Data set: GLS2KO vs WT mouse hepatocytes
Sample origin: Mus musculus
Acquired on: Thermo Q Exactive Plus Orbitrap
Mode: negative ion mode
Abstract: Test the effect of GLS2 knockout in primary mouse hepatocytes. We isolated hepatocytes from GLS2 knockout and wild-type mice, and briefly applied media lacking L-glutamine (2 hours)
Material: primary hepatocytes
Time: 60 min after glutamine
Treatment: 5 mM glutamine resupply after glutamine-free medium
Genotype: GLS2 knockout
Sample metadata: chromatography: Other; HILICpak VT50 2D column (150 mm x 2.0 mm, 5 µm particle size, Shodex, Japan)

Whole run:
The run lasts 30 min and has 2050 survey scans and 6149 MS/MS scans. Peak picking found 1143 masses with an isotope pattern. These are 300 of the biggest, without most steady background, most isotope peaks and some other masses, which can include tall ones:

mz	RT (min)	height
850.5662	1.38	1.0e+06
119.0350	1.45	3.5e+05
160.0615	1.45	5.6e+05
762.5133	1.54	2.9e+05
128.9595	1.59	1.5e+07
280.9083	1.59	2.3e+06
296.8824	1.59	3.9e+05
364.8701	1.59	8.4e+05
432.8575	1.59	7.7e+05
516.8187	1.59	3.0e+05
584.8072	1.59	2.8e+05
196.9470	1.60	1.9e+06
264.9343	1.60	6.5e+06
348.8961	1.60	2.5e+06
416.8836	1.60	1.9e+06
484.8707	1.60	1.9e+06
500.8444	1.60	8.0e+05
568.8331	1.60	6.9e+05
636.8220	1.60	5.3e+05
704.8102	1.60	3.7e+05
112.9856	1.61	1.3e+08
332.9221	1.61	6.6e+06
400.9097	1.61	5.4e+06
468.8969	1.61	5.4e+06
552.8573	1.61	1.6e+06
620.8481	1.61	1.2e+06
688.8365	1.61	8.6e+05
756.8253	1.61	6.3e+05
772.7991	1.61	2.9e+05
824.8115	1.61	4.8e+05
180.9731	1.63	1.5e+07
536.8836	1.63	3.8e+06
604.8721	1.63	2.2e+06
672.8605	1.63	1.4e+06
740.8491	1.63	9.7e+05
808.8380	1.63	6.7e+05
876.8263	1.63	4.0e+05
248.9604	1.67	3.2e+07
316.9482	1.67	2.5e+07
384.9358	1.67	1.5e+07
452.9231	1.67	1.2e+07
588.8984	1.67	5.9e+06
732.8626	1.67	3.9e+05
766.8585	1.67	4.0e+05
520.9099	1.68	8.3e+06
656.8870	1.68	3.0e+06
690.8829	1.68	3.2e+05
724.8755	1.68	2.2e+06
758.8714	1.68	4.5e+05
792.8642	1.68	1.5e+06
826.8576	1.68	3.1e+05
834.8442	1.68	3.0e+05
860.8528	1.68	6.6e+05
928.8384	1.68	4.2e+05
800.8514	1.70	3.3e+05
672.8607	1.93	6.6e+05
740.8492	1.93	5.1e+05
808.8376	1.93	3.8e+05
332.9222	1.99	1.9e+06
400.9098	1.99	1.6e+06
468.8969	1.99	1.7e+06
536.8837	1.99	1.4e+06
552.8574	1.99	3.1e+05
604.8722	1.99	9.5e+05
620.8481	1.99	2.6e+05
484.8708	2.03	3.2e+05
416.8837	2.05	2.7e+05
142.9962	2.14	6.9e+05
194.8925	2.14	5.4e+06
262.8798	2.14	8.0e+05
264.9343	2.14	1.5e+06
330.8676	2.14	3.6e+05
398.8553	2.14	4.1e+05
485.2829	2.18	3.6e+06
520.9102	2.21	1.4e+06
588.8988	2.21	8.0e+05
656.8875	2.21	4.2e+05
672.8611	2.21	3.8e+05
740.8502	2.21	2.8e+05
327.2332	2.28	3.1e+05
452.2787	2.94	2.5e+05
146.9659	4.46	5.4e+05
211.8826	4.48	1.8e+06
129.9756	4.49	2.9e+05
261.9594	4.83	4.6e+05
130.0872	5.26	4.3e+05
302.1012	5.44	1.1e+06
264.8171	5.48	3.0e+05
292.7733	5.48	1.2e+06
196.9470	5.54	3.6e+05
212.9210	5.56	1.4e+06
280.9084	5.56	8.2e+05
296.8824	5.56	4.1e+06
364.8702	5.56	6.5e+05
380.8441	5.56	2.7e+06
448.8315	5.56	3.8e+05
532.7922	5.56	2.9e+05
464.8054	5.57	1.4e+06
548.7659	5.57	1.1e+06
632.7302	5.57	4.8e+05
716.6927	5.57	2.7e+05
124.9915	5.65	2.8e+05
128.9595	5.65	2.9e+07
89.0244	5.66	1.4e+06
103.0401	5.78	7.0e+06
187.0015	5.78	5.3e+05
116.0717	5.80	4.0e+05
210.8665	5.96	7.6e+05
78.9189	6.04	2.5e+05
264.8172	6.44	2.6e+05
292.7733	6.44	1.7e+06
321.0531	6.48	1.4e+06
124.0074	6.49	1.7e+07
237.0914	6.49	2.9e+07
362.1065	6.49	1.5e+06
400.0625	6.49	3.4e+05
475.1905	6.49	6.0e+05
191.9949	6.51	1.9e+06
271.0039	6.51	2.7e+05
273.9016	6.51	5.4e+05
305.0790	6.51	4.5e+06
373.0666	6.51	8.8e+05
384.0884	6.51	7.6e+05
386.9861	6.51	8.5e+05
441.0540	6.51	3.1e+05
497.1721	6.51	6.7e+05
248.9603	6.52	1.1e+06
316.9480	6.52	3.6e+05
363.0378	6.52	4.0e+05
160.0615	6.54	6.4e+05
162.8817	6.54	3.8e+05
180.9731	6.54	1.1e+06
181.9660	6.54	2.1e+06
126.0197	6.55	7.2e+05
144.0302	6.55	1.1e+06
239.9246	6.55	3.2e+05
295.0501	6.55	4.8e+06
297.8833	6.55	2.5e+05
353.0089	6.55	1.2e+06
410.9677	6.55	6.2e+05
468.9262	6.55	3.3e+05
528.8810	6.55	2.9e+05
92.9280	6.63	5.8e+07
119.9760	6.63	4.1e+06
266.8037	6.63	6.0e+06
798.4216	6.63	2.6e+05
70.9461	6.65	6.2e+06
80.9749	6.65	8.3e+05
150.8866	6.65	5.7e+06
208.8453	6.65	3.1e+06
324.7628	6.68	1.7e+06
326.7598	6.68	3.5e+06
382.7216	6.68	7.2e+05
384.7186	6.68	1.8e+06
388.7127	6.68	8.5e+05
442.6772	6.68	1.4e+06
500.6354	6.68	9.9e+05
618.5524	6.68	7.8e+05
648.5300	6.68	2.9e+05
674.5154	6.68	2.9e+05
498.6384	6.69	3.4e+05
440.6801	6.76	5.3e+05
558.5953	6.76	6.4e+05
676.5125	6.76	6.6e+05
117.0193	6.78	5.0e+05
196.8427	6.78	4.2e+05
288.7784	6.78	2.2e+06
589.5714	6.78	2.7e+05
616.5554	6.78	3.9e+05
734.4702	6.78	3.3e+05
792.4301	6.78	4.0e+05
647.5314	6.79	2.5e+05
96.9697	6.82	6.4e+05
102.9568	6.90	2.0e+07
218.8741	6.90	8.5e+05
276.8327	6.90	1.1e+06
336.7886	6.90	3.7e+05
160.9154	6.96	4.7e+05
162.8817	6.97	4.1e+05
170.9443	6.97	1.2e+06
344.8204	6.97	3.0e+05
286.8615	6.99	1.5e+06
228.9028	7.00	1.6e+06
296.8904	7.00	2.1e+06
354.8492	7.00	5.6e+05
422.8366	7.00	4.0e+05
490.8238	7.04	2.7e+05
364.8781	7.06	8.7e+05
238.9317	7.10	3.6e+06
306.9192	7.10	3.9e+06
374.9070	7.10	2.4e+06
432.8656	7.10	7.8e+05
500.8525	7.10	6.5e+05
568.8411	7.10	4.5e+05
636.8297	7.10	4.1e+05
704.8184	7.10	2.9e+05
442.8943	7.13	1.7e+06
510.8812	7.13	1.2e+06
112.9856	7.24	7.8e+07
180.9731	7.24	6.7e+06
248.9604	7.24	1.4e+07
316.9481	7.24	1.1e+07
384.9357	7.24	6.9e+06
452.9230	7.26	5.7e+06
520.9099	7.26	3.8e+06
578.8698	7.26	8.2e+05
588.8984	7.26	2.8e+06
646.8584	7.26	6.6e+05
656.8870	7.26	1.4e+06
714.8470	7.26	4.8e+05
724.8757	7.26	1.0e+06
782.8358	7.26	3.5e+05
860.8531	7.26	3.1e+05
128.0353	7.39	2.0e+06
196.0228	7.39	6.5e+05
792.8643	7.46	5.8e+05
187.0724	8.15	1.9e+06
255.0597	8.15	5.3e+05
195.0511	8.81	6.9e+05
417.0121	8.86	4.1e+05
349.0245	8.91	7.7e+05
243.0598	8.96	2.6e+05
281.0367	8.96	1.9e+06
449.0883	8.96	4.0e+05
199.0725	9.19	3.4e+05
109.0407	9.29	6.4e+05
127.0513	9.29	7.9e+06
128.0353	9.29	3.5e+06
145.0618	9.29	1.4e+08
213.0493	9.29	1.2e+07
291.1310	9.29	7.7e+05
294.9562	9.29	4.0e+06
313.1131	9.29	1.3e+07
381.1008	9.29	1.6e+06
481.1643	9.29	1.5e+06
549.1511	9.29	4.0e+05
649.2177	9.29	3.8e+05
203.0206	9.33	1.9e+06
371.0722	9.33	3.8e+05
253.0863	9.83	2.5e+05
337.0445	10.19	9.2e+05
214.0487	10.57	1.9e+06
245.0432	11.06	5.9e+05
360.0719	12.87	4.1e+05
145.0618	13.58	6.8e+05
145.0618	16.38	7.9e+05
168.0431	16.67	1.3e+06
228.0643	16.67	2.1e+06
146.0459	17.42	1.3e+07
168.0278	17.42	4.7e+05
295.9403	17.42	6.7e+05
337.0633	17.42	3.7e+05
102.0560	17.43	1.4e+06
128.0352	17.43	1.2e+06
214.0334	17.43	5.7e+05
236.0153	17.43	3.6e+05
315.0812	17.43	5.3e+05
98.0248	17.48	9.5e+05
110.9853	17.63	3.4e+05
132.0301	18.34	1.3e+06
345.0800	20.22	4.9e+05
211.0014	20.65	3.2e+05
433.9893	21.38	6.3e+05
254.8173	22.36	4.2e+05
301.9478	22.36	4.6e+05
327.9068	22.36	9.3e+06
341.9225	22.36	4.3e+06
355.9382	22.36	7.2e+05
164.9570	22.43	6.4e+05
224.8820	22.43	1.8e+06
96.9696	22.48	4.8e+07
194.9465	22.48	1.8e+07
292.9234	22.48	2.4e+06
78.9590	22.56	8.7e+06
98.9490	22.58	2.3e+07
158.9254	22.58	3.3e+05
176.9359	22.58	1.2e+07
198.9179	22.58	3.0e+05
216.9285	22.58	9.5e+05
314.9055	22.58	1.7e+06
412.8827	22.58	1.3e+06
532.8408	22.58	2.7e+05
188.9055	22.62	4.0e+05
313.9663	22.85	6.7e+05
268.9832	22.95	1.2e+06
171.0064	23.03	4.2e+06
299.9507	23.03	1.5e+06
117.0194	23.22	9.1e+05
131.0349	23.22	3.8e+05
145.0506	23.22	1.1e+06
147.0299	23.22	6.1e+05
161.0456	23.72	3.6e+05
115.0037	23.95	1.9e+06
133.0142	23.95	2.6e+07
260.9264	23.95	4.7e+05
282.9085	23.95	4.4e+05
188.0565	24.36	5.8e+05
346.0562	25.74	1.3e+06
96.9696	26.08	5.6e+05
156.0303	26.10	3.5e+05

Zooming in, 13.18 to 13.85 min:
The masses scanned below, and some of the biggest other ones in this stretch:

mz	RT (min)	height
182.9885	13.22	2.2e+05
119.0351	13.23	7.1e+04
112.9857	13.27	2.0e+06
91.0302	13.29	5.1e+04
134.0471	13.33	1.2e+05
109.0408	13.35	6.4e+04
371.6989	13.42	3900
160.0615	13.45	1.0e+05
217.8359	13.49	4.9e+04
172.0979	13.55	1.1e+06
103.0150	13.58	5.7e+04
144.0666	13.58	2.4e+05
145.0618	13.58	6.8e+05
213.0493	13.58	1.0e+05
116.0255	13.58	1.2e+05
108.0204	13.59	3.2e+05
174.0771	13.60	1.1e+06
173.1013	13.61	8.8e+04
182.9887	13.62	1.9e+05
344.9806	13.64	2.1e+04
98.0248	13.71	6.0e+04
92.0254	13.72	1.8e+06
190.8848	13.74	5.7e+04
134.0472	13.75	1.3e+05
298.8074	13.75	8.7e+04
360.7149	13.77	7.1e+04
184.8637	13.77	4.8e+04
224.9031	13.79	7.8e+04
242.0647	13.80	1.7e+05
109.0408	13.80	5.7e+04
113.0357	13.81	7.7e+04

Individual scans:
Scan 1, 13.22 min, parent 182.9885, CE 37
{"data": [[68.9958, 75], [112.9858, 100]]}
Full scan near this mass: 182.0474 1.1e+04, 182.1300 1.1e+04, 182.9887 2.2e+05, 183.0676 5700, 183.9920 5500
The ion is C3HF6O2-. Estimated probability 0.96.
Annotated peaks:
m/z 68.9958 CF3-
m/z 112.9858 C2F3O2- loss of CHF3

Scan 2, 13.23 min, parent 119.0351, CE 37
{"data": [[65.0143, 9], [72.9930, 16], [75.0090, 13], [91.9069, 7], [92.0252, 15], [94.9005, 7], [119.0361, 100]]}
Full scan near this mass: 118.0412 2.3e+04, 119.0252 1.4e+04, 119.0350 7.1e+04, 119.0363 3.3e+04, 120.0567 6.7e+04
The ion is C4H7O4-.

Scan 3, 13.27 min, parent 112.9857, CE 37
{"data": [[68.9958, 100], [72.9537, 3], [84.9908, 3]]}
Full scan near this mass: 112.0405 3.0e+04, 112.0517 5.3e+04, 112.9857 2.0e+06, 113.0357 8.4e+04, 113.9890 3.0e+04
The ion is C2F3O2-. May be an in-source fragment. Estimated probability 0.98.
Annotated peaks:
m/z 68.9958 CF3- loss of CO2

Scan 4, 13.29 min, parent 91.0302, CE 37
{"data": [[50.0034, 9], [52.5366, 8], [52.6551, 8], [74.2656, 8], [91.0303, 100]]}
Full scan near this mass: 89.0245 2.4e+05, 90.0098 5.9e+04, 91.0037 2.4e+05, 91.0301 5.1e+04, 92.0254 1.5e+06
The ion is C5H3N2-. This ion alone may not settle the call. The spectrum may be mixed.

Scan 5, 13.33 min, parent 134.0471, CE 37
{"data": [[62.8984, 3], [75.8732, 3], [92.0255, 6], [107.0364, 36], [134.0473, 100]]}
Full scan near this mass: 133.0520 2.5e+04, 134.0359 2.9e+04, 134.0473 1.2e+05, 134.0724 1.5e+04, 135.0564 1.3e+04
The ion is C5H4N5-. Estimated probability 1.00.
Annotated peaks:
m/z 92.0255 C4H2N3- loss of CH2N2
m/z 107.0364 C4H3N4- loss of HCN
m/z 134.0473 precursor

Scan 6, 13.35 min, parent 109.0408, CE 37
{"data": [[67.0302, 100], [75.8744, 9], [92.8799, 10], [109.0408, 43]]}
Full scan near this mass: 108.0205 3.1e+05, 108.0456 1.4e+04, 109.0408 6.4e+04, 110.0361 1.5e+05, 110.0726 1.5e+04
C5H5N2O-; most likely C5H6N2O as [M-H]-. No structure assigned. Estimated probability 0.98.
Chance of each structure for C5H6N2O [M-H]-:
0.16 1-Acetylimidazole, CC(=O)n1ccnc1
0.04 1-(2H-imidazol-2-yl)ethanone, CC(=O)C1N=CC=N1
0.80 other
Annotated peaks:
m/z 67.0302 C3H3N2- loss of C2H2O
m/z 109.0408 precursor

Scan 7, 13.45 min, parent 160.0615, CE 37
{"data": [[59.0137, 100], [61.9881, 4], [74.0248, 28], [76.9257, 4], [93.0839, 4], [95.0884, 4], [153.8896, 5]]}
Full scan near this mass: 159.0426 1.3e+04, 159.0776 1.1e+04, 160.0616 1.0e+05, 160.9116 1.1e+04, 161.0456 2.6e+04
The ion is C6H10NO4-. Estimated probability 1.00.
Annotated peaks:
m/z 59.0137 C2H3O2-
m/z 74.0248 C2H4NO2- loss of C4H6O2

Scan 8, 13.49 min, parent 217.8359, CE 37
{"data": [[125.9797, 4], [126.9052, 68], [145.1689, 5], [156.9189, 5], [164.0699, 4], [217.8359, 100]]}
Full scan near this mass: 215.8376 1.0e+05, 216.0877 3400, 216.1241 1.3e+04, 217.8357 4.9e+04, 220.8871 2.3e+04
Reads as inorganic or metal-containing ion. Estimated probability 0.65.

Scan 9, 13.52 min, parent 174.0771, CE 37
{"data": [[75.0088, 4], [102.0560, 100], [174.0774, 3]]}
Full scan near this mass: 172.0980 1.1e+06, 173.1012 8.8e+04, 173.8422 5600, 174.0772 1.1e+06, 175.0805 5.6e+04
C7H12NO4-; most likely C7H13NO4 as [M-H]-. No structure assigned. Estimated probability 0.98. Class: Carboxylic acids and derivatives.
Annotated peaks:
m/z 75.0088 C2H3O3- loss of C5H9NO
m/z 102.0560 C4H8NO2- loss of C3H4O2
m/z 174.0774 precursor

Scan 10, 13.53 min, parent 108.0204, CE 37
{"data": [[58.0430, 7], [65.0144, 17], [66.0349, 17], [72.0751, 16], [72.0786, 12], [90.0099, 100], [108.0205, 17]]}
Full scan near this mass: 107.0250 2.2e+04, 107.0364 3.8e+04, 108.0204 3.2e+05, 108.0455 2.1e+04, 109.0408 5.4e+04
Precursor loses H2O to 90.0099, HNCO to 65.0144.

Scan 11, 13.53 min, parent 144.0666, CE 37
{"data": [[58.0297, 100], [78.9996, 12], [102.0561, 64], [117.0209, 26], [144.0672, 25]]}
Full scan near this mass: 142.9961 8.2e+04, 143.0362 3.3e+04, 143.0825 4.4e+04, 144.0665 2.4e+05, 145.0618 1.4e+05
C6H10NO3-; most likely C6H11NO3 as [M-H]-. No structure assigned. Estimated probability 1.00. Class: Carboxylic acids and derivatives.
Chance of each structure for C6H11NO3 [M-H]-:
0.31 4-acetamidobutanoate, CC(=O)NCCCC(=O)O
0.12 3-acetamidobutanoic acid, CC(=O)NC(C)CC(=O)O
0.06 2-acetamidobutanoic acid, CCC(NC(C)=O)C(=O)O
0.51 other
Annotated peaks:
m/z 58.0297 C2H4NO- loss of C4H6O2
m/z 102.0561 C4H8NO2- loss of C2H2O
m/z 144.0672 precursor

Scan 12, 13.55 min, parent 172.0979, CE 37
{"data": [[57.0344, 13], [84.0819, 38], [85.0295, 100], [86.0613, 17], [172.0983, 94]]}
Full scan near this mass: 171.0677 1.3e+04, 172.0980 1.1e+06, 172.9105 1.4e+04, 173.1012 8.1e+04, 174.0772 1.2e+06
C8H14NO3-; most likely C8H15NO3 as [M-H]-. No structure assigned. Estimated probability 0.99.
Chance of each structure for C8H15NO3 [M-H]-:
0.33 CC(C)(C(=O)O)N1CCOCC1
0.67 other
Annotated peaks:
m/z 57.0344 C3H5O-
m/z 84.0819 C5H10N- loss of C3H4O3
m/z 85.0295 C4H5O2- loss of C4H9NO
m/z 86.0613 C4H8NO- loss of C4H6O2
m/z 172.0983 precursor

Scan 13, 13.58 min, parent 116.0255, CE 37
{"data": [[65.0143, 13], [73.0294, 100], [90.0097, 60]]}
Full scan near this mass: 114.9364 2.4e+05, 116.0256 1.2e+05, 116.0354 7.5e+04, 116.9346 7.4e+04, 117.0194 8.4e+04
Ion formula probably C6H2N3-. Much of the strong signal is not assigned to this ion. The spectrum may be mixed.

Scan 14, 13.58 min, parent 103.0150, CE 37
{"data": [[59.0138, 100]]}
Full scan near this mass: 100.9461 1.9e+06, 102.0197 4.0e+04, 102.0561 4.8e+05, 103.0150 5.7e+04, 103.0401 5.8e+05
The ion is C2H3N2O3-. This ion alone may not settle the call. The spectrum may be mixed.

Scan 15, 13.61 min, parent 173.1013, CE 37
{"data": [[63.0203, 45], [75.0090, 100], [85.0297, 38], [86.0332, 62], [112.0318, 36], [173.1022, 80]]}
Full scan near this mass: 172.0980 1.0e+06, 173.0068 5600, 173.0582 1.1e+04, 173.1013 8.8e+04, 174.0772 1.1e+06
The ion is C8H14NO3-. The selected precursor is its M+1 isotope peak.

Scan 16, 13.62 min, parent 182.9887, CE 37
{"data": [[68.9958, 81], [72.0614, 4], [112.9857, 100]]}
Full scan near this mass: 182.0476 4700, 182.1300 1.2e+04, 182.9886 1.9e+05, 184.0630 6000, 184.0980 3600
The ion is C3HF6O2-. Estimated probability 0.91.
Annotated peaks:
m/z 68.9958 CF3-
m/z 112.9857 C2F3O2- loss of CHF3

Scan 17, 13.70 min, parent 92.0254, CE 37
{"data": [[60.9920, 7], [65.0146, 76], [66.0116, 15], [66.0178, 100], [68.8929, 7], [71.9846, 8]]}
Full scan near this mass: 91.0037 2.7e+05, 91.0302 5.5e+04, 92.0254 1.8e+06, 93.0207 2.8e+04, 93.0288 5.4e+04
The ion is C4H2N3-. May be an in-source fragment. Much of the strong signal is not assigned to this ion.

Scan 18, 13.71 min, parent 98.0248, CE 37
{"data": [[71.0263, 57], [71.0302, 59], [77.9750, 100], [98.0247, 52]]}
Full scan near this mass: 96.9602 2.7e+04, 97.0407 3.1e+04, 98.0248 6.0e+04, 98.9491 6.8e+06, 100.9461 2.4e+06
The ion is C4H4NO2-. Much of the strong signal is not assigned to this ion.

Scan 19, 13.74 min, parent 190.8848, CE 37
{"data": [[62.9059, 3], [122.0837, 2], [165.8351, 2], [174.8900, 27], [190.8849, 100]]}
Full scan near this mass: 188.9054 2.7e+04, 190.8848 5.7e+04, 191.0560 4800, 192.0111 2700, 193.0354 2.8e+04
Reads as inorganic or metal-containing ion. Estimated probability 0.65.

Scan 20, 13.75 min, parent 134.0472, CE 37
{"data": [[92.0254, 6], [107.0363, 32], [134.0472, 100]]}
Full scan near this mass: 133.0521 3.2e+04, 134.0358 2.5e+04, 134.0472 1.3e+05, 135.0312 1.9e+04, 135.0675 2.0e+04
The ion is C5H4N5-. Estimated probability 1.00.
Annotated peaks:
m/z 92.0254 C4H2N3- loss of CH2N2
m/z 107.0363 C4H3N4- loss of HCN
m/z 134.0472 precursor

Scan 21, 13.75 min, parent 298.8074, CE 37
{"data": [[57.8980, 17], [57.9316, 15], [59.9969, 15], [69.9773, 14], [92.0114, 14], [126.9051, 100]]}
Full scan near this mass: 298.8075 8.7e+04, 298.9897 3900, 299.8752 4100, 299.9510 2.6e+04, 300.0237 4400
Reads as inorganic or metal-containing ion. Estimated probability 0.65.

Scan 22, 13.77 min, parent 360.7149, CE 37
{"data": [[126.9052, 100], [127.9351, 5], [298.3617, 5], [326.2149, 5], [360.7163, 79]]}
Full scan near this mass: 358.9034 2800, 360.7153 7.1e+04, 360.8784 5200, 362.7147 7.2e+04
Reads as inorganic or metal-containing ion. Estimated probability 0.65.

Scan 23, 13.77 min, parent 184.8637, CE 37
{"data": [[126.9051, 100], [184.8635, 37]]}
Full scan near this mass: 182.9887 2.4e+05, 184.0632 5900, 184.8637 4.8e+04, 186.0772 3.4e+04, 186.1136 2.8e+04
Reads as inorganic or metal-containing ion. Estimated probability 0.65.

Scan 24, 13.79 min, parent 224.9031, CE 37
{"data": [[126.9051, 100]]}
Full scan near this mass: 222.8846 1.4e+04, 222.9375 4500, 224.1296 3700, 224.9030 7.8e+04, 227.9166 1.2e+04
Reads as inorganic or metal-containing ion. Estimated probability 0.65.

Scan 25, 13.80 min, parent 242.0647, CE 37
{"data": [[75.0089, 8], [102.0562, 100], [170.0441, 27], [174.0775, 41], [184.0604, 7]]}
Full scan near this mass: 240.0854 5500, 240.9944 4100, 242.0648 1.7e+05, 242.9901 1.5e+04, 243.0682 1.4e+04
Unassigned.

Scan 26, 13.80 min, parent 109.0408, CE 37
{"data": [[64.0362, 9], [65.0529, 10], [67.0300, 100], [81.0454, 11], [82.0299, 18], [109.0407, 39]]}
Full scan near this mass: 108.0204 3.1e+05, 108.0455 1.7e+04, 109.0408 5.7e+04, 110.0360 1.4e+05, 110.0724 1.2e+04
C5H5N2O-; most likely C5H6N2O as [M-H]-. No structure assigned. Estimated probability 0.99.
Chance of each structure for C5H6N2O [M-H]-:
0.41 1-Acetylimidazole, CC(=O)n1ccnc1
0.12 Imidazole-4-acetaldehyde, O=CCc1c[nH]cn1
0.03 1-(1H-imidazol-2-yl)ethenol, C=C(O)c1ncc[nH]1
0.44 other
Annotated peaks:
m/z 67.0300 C3H3N2- loss of C2H2O
m/z 81.0454 C4H5N2- loss of CO
m/z 82.0299 C4H4NO- loss of HCN
m/z 109.0407 precursor

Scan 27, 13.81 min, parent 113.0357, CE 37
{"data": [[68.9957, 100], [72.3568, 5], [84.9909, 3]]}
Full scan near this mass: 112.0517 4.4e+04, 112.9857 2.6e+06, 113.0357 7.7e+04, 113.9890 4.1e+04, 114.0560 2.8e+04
C4H5N2O2-; most likely C4H6N2O2 as [M-H]-. No structure assigned. Much of the strong signal is not assigned to this ion. The spectrum may be mixed.

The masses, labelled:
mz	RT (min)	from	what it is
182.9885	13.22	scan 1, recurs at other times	C3HF6O2- (perhaps background, or a peak's tail)
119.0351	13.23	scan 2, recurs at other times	probably C4H7O4- (perhaps background, or a peak's tail)
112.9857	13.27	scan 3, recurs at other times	C2F3O2- (perhaps background, or a peak's tail)
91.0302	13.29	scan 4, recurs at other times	probably C5H3N2- (the spectrum may be mixed) (perhaps background, or a peak's tail)
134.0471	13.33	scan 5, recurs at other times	C5H4N5- (perhaps background, or a peak's tail)
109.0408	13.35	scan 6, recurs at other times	probably C5H6N2O [M-H]- (perhaps background, or a peak's tail)
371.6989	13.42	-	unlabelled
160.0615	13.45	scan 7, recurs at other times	C6H10NO4- (perhaps background, or a peak's tail)
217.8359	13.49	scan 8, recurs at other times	probably an inorganic or metal-containing ion (perhaps background, or a peak's tail)
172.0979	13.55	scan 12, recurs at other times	probably C8H15NO3 [M-H]- (perhaps background, or a peak's tail)
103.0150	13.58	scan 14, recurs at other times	probably C2H3N2O3- (the spectrum may be mixed) (perhaps background, or a peak's tail)
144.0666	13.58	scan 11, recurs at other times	probably C6H11NO3 [M-H]- (perhaps background, or a peak's tail)
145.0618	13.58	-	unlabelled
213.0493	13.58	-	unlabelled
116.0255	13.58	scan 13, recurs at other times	tentatively C6H2N3- (the spectrum may be mixed) (perhaps background, or a peak's tail)
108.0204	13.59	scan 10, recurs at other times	unlabelled (perhaps background, or a peak's tail)
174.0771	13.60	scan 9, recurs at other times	probably C7H13NO4 [M-H]- (perhaps background, or a peak's tail)
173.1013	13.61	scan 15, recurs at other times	perhaps an isotope peak of C8H14NO3- (perhaps background, or a peak's tail)
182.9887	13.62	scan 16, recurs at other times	C3HF6O2- (perhaps background, or a peak's tail)
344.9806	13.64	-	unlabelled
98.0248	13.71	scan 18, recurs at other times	probably C4H4NO2- (the spectrum may be mixed) (perhaps background, or a peak's tail)
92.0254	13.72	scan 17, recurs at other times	probably C4H2N3- (the spectrum may be mixed) (perhaps background, or a peak's tail)
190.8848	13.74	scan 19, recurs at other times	probably an inorganic or metal-containing ion (perhaps background, or a peak's tail)
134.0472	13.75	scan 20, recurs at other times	C5H4N5- (perhaps background, or a peak's tail)
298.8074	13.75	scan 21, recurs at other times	probably an inorganic or metal-containing ion (perhaps background, or a peak's tail)
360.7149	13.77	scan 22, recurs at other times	probably an inorganic or metal-containing ion (perhaps background, or a peak's tail)
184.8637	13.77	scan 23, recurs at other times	probably an inorganic or metal-containing ion (perhaps background, or a peak's tail)
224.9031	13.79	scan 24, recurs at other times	probably an inorganic or metal-containing ion (perhaps background, or a peak's tail)
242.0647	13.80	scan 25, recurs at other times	unlabelled (perhaps background, or a peak's tail)
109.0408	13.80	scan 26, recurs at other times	probably C5H6N2O [M-H]- (perhaps background, or a peak's tail)
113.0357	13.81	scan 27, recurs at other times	probably C4H6N2O2 [M-H]- (the spectrum may be mixed) (perhaps background, or a peak's tail)